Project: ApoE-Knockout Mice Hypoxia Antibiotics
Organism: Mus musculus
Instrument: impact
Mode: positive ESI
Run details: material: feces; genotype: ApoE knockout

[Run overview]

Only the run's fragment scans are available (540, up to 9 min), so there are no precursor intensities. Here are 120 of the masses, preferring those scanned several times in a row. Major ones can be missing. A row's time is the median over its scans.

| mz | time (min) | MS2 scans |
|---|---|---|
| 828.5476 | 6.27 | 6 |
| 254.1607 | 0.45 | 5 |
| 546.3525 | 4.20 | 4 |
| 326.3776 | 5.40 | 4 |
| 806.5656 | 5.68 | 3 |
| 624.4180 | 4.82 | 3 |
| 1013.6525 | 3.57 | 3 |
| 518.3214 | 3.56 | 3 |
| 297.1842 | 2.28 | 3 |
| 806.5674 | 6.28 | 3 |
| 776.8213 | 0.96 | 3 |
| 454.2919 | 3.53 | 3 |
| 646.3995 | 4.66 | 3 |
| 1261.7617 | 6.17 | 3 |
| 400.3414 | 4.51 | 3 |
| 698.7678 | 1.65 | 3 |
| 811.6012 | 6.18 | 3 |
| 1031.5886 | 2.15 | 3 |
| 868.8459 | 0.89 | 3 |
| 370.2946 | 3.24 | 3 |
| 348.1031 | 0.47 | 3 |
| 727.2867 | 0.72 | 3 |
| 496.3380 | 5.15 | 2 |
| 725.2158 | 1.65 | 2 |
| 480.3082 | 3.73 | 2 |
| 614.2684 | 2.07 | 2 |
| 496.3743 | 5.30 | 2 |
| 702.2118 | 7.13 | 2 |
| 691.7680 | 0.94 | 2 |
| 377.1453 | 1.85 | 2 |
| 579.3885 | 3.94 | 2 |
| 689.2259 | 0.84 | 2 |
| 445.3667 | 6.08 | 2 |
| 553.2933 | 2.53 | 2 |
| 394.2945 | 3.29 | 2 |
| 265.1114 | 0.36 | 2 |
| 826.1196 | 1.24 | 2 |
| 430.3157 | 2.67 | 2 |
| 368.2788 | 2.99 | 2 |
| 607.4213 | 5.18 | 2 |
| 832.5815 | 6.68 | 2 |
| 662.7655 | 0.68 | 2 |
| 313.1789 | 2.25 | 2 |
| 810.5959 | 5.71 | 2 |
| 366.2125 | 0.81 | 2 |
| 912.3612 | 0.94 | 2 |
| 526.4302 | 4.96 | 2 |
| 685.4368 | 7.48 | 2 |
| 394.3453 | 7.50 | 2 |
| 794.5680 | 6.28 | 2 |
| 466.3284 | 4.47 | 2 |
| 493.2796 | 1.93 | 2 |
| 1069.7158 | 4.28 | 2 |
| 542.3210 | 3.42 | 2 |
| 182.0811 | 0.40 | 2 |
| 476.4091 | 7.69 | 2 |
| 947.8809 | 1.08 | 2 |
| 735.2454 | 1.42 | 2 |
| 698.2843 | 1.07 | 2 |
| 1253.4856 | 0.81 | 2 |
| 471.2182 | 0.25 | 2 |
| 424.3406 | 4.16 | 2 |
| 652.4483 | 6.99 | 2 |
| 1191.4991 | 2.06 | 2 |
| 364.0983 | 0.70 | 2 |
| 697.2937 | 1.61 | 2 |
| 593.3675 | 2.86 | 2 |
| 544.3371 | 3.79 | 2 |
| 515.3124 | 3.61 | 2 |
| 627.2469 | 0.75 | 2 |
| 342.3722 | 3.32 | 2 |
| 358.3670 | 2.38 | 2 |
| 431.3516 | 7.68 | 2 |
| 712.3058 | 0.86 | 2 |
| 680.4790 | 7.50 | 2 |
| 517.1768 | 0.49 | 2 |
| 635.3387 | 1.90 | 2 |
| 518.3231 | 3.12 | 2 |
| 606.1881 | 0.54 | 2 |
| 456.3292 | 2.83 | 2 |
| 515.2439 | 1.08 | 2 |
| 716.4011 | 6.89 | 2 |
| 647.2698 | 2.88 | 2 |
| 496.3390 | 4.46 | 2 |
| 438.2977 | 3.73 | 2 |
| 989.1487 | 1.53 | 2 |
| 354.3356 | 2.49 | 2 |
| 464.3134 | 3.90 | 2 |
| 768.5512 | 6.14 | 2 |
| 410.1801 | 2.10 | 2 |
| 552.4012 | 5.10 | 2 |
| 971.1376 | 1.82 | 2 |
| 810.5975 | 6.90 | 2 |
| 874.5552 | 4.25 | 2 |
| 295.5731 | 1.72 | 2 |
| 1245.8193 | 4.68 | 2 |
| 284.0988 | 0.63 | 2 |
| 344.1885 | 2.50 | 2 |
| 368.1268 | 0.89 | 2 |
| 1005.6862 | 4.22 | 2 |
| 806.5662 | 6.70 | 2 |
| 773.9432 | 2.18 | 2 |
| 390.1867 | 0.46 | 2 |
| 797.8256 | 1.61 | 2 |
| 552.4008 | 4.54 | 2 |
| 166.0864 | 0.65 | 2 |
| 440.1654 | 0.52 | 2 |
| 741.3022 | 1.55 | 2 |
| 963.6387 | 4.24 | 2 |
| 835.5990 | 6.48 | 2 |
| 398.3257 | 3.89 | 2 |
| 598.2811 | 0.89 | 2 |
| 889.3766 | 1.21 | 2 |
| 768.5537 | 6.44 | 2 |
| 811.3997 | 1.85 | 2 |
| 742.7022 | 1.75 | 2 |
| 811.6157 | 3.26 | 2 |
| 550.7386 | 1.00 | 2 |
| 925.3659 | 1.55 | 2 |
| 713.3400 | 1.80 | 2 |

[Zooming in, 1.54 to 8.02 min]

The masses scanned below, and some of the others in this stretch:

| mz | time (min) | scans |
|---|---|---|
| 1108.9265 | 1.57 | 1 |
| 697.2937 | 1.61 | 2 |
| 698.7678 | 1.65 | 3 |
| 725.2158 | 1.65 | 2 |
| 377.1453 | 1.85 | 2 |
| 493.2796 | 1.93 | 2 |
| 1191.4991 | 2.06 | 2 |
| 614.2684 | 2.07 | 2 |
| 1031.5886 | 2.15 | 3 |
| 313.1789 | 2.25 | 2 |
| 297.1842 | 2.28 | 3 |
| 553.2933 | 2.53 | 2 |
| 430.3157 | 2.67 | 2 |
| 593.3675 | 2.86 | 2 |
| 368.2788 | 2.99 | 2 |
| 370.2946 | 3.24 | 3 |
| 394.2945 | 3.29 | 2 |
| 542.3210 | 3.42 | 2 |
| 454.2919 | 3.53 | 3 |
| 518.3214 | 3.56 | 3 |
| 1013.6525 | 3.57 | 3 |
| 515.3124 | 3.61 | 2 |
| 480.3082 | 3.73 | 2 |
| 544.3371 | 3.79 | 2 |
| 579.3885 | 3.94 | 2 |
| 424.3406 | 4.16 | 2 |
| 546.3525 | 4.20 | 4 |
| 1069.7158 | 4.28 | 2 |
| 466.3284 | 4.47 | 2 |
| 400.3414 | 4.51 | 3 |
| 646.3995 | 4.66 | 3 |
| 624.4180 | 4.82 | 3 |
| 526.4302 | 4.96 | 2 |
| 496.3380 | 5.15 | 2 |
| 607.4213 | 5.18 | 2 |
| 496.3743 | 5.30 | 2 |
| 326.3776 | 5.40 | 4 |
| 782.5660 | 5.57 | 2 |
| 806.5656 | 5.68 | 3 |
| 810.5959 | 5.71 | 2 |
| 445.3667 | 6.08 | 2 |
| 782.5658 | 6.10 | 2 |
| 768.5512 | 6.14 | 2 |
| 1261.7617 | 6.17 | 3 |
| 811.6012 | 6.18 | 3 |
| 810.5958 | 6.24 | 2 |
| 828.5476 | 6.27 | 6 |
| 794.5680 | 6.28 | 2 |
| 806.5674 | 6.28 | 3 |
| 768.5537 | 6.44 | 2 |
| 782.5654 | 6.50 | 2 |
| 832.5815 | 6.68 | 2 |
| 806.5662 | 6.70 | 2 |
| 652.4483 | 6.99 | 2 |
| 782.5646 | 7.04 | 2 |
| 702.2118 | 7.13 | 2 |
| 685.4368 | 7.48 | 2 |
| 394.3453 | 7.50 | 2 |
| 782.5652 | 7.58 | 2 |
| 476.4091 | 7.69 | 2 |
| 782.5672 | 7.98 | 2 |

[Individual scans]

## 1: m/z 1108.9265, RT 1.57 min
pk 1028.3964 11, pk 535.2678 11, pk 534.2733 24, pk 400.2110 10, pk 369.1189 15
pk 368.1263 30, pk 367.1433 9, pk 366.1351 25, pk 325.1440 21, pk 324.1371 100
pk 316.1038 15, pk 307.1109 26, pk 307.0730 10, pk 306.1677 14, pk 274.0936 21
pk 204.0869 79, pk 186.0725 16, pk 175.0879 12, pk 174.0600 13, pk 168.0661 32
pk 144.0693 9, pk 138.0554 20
Assigned ions: 324.1371 C23H18NO+, 204.0869 C8H14NO5+, 168.0661 C8H10NO3+. Best ion formula, uncertain: C73H122NO6+.

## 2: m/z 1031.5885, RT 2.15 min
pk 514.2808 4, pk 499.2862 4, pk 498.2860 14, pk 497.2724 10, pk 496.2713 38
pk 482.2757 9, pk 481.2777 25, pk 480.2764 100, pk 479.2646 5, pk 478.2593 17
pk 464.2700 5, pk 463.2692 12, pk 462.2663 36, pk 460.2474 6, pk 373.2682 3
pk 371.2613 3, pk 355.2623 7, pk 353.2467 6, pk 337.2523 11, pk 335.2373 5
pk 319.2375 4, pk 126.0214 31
Fragments: 462.2663 C26H40NO4S+, 126.0214 C2H8NO3S+. Best ion formula, uncertain: C52H91N2O14S2+.

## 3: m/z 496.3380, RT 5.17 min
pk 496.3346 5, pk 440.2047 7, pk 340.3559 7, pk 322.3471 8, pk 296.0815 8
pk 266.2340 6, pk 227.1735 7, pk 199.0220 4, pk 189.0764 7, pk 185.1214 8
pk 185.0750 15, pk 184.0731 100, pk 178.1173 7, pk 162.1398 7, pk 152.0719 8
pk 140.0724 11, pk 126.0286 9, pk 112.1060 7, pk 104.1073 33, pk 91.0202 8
Fragments: 184.0731 C5H15NO4P+, 104.1073 C5H14NO+. Lipid: LPC 16:0 (C24H50NO7P, [M+H]+).

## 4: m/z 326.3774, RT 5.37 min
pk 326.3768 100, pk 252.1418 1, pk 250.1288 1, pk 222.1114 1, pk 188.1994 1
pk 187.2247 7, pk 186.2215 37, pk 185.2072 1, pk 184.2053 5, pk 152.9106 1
Fragments: 186.2215 C12H28N+, 184.2053 C12H26N+. Didecyl-dimethylammonium, CCCCCCCCCC[N+](C)(C)CCCCCCCCCC or a close isomer (C22H48N, [M]+). Class: Organonitrogen compounds.
Possible structures for C22H48N [M]+ (probability):
0.48 Didecyl-dimethylammonium, CCCCCCCCCC[N+](C)(C)CCCCCCCCCC
0.52 other

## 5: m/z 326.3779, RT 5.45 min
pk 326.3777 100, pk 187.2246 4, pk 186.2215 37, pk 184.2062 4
Didecyl-dimethylammonium, CCCCCCCCCC[N+](C)(C)CCCCCCCCCC or a close isomer (C22H48N, [M]+). Class: Organonitrogen compounds.
Possible structures for C22H48N [M]+ (probability):
0.48 Didecyl-dimethylammonium, CCCCCCCCCC[N+](C)(C)CCCCCCCCCC
0.52 other

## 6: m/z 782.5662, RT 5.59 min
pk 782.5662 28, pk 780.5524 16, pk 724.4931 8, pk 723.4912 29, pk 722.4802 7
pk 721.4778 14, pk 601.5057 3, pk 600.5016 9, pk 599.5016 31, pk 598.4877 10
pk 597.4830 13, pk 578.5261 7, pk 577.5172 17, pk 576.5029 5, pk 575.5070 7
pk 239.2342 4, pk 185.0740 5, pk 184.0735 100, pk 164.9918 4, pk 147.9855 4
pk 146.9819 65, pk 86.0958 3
Ion formula C42H82NNaO8P+; adduct and structure open. Class: Glycerophospholipids.

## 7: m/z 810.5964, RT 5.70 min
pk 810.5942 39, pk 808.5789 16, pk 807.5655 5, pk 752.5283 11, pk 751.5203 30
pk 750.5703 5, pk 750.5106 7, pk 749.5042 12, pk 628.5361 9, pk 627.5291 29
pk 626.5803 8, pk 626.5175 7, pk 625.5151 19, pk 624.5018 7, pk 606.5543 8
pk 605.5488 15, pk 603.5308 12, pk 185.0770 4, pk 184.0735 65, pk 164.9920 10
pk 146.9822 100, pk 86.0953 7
Assigned product ions: 751.5203 C41H77NaO8P+, 627.5291 C39H72NaO4+, 146.9822 C2H5NaO4P+. Ion formula C44H86NNaO8P+; adduct and structure open. Class: Glycerophospholipids.

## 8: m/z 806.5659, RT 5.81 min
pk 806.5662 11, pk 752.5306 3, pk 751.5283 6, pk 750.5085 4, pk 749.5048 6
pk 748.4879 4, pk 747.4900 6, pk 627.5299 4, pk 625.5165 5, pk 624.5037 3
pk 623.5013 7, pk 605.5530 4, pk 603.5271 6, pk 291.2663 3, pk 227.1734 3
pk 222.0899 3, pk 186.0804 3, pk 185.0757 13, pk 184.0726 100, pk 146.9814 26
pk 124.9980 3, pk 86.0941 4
C46H81NO8P+; most likely C46H80NO8P as [M+H]+. No structure assigned. Class: Glycerophospholipids.

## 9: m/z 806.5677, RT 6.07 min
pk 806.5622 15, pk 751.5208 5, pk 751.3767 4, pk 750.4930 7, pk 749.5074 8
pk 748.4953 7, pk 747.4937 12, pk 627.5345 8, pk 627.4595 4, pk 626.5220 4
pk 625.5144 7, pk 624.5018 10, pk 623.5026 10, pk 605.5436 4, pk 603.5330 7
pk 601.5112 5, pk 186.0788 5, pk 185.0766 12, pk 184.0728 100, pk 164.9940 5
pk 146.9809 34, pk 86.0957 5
C46H81NO8P+; most likely C46H80NO8P as [M+H]+. No structure assigned. Class: Glycerophospholipids.

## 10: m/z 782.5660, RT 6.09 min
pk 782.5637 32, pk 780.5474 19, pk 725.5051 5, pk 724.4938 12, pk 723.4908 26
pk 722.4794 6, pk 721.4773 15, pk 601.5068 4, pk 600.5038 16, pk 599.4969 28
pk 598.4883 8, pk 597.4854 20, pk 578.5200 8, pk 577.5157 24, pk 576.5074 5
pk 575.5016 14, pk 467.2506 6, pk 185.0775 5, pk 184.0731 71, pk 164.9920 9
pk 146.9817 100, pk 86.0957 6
Assigned product ions: 723.4908 C39H73NaO8P+, 164.9920 C2H7NaO5P+, 146.9817 C2H5NaO4P+, 86.0957 C5H12N+. C42H82NNaO8P+; most likely C42H82NO8P as [M+Na]+. No structure assigned. Class: Glycerophospholipids.

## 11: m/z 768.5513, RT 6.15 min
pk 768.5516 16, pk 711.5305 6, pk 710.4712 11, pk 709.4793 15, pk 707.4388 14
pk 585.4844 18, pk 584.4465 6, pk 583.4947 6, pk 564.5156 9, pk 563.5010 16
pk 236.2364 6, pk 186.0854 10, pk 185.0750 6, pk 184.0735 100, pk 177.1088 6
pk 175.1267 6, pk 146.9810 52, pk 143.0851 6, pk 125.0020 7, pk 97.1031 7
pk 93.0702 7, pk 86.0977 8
Peaks explained: 710.4712 C39H69NO8P+, 709.4793 C40H70O8P+, 585.4844 C38H65O4+, 564.5156 C39H66NO+, 563.5010 C36H67O4+, 184.0735 C5H15NO4P+. C43H79NO8P+; most likely C43H78NO8P as [M+H]+. No structure assigned.

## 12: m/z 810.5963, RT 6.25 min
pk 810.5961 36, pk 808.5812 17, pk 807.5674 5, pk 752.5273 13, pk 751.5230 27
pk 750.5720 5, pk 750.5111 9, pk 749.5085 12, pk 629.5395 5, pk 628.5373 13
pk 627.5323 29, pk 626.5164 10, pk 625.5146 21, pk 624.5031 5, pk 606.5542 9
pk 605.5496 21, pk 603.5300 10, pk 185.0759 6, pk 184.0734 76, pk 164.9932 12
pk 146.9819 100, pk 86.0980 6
Ion formula C44H86NNaO8P+; adduct and structure open. Class: Glycerophospholipids.

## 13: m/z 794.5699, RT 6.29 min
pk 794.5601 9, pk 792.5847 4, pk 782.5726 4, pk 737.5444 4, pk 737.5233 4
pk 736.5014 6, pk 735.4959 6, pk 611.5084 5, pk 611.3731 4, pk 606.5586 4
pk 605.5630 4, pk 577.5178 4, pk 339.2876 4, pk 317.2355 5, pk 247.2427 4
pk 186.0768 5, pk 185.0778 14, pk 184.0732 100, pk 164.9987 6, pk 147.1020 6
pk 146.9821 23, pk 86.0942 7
C45H81NO8P+; most likely C45H80NO8P as [M+H]+. No structure assigned.

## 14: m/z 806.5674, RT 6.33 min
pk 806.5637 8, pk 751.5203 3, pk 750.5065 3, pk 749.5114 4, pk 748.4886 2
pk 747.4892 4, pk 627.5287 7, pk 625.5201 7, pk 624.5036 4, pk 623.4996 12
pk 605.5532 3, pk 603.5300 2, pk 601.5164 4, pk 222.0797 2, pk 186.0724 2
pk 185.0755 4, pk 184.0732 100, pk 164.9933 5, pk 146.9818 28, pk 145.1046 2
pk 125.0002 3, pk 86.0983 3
C46H81NO8P+; most likely C46H80NO8P as [M+H]+. No structure assigned.

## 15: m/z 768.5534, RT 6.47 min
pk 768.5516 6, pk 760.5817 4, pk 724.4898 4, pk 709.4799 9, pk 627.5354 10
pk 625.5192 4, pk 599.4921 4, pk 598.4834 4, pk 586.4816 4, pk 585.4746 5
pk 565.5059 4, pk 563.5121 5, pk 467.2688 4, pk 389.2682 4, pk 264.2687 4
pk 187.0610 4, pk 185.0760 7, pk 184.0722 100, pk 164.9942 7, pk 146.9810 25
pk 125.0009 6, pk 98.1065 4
Ion formula C43H79NO8P+; adduct and structure open. Class: Glycerophospholipids.

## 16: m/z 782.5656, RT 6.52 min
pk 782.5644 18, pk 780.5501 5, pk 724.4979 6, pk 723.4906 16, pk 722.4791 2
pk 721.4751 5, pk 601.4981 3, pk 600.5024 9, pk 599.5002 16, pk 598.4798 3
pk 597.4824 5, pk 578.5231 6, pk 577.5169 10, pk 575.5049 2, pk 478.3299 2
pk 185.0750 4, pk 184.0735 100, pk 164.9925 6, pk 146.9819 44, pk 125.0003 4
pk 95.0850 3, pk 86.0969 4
Assigned product ions: 723.4906 C39H73NaO8P+, 164.9925 C2H7NaO5P+, 146.9819 C2H5NaO4P+. Ion formula C42H82NNaO8P+; adduct and structure open. Class: Glycerophospholipids.

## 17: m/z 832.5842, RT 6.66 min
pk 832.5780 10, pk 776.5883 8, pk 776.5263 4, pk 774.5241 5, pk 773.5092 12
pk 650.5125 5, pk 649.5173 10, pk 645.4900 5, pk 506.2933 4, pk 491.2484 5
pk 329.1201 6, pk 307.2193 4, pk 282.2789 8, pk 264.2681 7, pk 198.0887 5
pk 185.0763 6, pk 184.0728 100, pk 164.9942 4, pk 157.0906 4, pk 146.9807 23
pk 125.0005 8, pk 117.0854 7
C48H83NO8P+; most likely C48H82NO8P as [M+H]+. No structure assigned. Class: Glycerophospholipids.

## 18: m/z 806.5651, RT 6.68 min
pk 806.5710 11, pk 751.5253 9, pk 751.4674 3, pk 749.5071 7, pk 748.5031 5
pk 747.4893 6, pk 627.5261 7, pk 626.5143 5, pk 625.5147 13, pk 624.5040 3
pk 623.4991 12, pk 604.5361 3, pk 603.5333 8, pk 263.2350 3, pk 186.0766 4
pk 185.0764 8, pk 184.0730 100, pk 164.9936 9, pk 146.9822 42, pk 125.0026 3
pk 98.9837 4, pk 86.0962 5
C46H81NO8P+; most likely C46H80NO8P as [M+H]+. No structure assigned. Class: Glycerophospholipids.

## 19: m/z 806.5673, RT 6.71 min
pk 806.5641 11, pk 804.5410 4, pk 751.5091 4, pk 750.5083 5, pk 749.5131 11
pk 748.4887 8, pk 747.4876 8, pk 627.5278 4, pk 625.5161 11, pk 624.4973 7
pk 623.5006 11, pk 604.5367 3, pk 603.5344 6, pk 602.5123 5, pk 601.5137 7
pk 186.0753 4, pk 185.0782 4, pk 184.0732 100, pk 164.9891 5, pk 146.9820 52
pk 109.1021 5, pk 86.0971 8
C46H81NO8P+; most likely C46H80NO8P as [M+H]+. No structure assigned. Class: Glycerophospholipids.

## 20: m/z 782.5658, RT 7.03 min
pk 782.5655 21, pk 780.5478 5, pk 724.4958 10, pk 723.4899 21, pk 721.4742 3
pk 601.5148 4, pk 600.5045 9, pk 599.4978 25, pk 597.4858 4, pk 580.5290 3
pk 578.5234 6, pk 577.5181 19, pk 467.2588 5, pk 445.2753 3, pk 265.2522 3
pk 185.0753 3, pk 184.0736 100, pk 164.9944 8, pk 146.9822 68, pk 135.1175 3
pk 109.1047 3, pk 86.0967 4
Peaks explained: 723.4899 C39H73NaO8P+, 599.4978 C37H68NaO4+, 146.9822 C2H5NaO4P+, 86.0967 C5H12N+. Ion formula C42H82NNaO8P+; adduct and structure open. Class: Glycerophospholipids.

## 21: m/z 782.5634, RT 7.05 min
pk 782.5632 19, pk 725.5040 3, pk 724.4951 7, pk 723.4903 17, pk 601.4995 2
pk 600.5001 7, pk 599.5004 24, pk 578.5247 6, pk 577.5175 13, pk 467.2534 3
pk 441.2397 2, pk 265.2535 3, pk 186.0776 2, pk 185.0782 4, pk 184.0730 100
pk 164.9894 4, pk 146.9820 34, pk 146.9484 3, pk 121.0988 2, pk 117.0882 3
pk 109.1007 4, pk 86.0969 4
Fragment formulas: 723.4903 C39H73NaO8P+, 146.9820 C2H5NaO4P+, 86.0969 C5H12N+. Ion formula C42H82NNaO8P+; adduct and structure open. Class: Glycerophospholipids.

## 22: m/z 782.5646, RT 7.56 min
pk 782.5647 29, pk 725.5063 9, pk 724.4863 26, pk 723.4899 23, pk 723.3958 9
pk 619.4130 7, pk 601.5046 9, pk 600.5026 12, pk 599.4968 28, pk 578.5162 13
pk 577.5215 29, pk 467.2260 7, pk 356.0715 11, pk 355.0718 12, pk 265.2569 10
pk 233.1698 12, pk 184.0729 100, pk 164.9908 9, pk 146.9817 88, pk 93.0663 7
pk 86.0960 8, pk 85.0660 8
Ion formula C42H82NNaO8P+; adduct and structure open.

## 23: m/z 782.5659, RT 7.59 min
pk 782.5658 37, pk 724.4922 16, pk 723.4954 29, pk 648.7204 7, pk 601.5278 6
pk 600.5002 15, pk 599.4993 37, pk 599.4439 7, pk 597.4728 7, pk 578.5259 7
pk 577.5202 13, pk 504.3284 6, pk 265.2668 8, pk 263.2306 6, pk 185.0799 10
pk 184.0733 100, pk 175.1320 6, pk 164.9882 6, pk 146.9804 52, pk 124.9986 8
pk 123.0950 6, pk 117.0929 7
Ion formula C42H82NNaO8P+; adduct and structure open.

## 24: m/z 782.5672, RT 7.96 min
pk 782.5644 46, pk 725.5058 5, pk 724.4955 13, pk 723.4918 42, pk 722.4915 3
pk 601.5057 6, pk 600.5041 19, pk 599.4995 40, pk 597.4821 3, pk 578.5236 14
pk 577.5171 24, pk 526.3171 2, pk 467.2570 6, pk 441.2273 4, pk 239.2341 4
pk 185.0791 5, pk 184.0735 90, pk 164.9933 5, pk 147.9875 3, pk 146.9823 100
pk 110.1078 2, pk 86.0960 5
Ion formula C42H82NNaO8P+; adduct and structure open. Class: Glycerophospholipids.

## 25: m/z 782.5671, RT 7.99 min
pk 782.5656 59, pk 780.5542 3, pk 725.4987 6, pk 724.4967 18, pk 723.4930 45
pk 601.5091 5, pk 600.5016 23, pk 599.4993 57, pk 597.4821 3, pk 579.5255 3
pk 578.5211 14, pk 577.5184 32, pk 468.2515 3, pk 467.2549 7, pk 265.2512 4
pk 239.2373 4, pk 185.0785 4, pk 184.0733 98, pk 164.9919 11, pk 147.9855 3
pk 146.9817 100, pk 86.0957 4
Ion formula C42H82NNaO8P+; adduct and structure open. Class: Glycerophospholipids.

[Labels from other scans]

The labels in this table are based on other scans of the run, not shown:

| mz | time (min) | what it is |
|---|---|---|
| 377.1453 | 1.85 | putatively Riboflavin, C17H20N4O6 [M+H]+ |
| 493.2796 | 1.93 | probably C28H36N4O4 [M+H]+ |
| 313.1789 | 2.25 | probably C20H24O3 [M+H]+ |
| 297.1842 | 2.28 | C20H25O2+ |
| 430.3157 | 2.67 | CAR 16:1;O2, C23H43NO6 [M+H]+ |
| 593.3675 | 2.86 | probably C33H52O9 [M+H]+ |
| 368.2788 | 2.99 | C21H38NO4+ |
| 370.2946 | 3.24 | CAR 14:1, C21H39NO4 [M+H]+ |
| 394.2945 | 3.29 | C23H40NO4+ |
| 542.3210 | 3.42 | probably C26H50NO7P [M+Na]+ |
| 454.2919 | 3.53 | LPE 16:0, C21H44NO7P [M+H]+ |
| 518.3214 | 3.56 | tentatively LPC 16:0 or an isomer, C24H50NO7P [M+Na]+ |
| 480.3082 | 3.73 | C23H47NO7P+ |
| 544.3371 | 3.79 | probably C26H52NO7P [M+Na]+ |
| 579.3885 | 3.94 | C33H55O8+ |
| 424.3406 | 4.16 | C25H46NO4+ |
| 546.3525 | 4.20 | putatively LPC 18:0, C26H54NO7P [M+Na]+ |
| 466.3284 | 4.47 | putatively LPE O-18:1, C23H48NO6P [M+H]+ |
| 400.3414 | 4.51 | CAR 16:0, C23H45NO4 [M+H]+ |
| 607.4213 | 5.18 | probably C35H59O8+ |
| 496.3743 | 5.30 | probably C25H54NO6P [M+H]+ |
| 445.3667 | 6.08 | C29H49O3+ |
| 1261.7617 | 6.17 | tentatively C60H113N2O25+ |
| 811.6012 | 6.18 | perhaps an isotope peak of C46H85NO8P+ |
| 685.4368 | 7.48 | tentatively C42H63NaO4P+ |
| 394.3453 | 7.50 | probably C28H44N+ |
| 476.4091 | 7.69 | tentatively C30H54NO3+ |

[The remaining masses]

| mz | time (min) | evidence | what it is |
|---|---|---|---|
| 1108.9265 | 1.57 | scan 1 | tentatively C73H122NO6+ |
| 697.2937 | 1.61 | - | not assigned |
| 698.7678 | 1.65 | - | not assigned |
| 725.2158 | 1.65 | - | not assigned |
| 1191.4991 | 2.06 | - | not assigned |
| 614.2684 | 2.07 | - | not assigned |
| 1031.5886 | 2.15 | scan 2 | tentatively C52H91N2O14S2+ |
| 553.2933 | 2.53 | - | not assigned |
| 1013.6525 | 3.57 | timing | probably [2M+Na]+ of the molecule that gives 518.3214 (tentatively LPC 16:0 or an isomer) |
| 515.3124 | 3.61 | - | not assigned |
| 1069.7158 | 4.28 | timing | probably [2M+Na]+ of the molecule that gives 546.3525 (putatively LPC 18:0) |
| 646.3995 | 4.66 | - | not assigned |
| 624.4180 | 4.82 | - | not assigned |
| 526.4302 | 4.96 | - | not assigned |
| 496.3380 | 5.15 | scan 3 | LPC 16:0, C24H50NO7P [M+H]+ |
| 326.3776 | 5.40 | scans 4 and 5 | Didecyl-dimethylammonium or an isomer, C22H48N [M]+, usually a lab contaminant |
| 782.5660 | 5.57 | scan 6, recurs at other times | C42H82NNaO8P+ (perhaps background, or a peak's tail) |
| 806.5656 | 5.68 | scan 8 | probably C46H80NO8P [M+H]+ |
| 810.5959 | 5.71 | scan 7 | C44H86NNaO8P+ |
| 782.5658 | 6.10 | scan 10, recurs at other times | probably C42H82NO8P [M+Na]+ (perhaps background, or a peak's tail) |
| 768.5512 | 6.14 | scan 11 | probably C43H78NO8P [M+H]+ |
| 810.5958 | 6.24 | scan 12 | C44H86NNaO8P+ |
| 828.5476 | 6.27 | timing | probably [M+Na]+ of the molecule that gives 806.5674 (C46H80NO8P) |
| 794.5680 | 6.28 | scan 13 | probably C45H80NO8P [M+H]+ |
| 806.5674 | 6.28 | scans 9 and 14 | probably C46H80NO8P [M+H]+ |
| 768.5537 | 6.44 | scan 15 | C43H79NO8P+ |
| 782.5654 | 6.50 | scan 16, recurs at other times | C42H82NNaO8P+ (perhaps background, or a peak's tail) |
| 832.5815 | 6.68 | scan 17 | probably C48H82NO8P [M+H]+ |
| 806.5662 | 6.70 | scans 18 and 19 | probably C46H80NO8P [M+H]+ |
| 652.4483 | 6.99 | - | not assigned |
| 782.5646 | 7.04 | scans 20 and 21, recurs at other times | C42H82NNaO8P+ (perhaps background, or a peak's tail) |
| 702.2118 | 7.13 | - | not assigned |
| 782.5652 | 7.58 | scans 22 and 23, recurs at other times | C42H82NNaO8P+ (perhaps background, or a peak's tail) |
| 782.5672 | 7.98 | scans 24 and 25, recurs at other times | C42H82NNaO8P+ (perhaps background, or a peak's tail) |

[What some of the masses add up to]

- At 3.56 min, 2 masses probably come from one molecule, tentatively LPC 16:0 or an isomer (C24H50NO7P): 518.3214 [M+Na]+ and 1013.6525 [2M+Na]+.
- At 4.20 min, 2 masses probably come from one molecule, putatively LPC 18:0 (C26H54NO7P): 546.3525 [M+Na]+ and 1069.7158 [2M+Na]+.
- At 6.28 min, 2 masses probably come from one molecule, C46H80NO8P: 806.5674 [M+H]+ and 828.5476 [M+Na]+.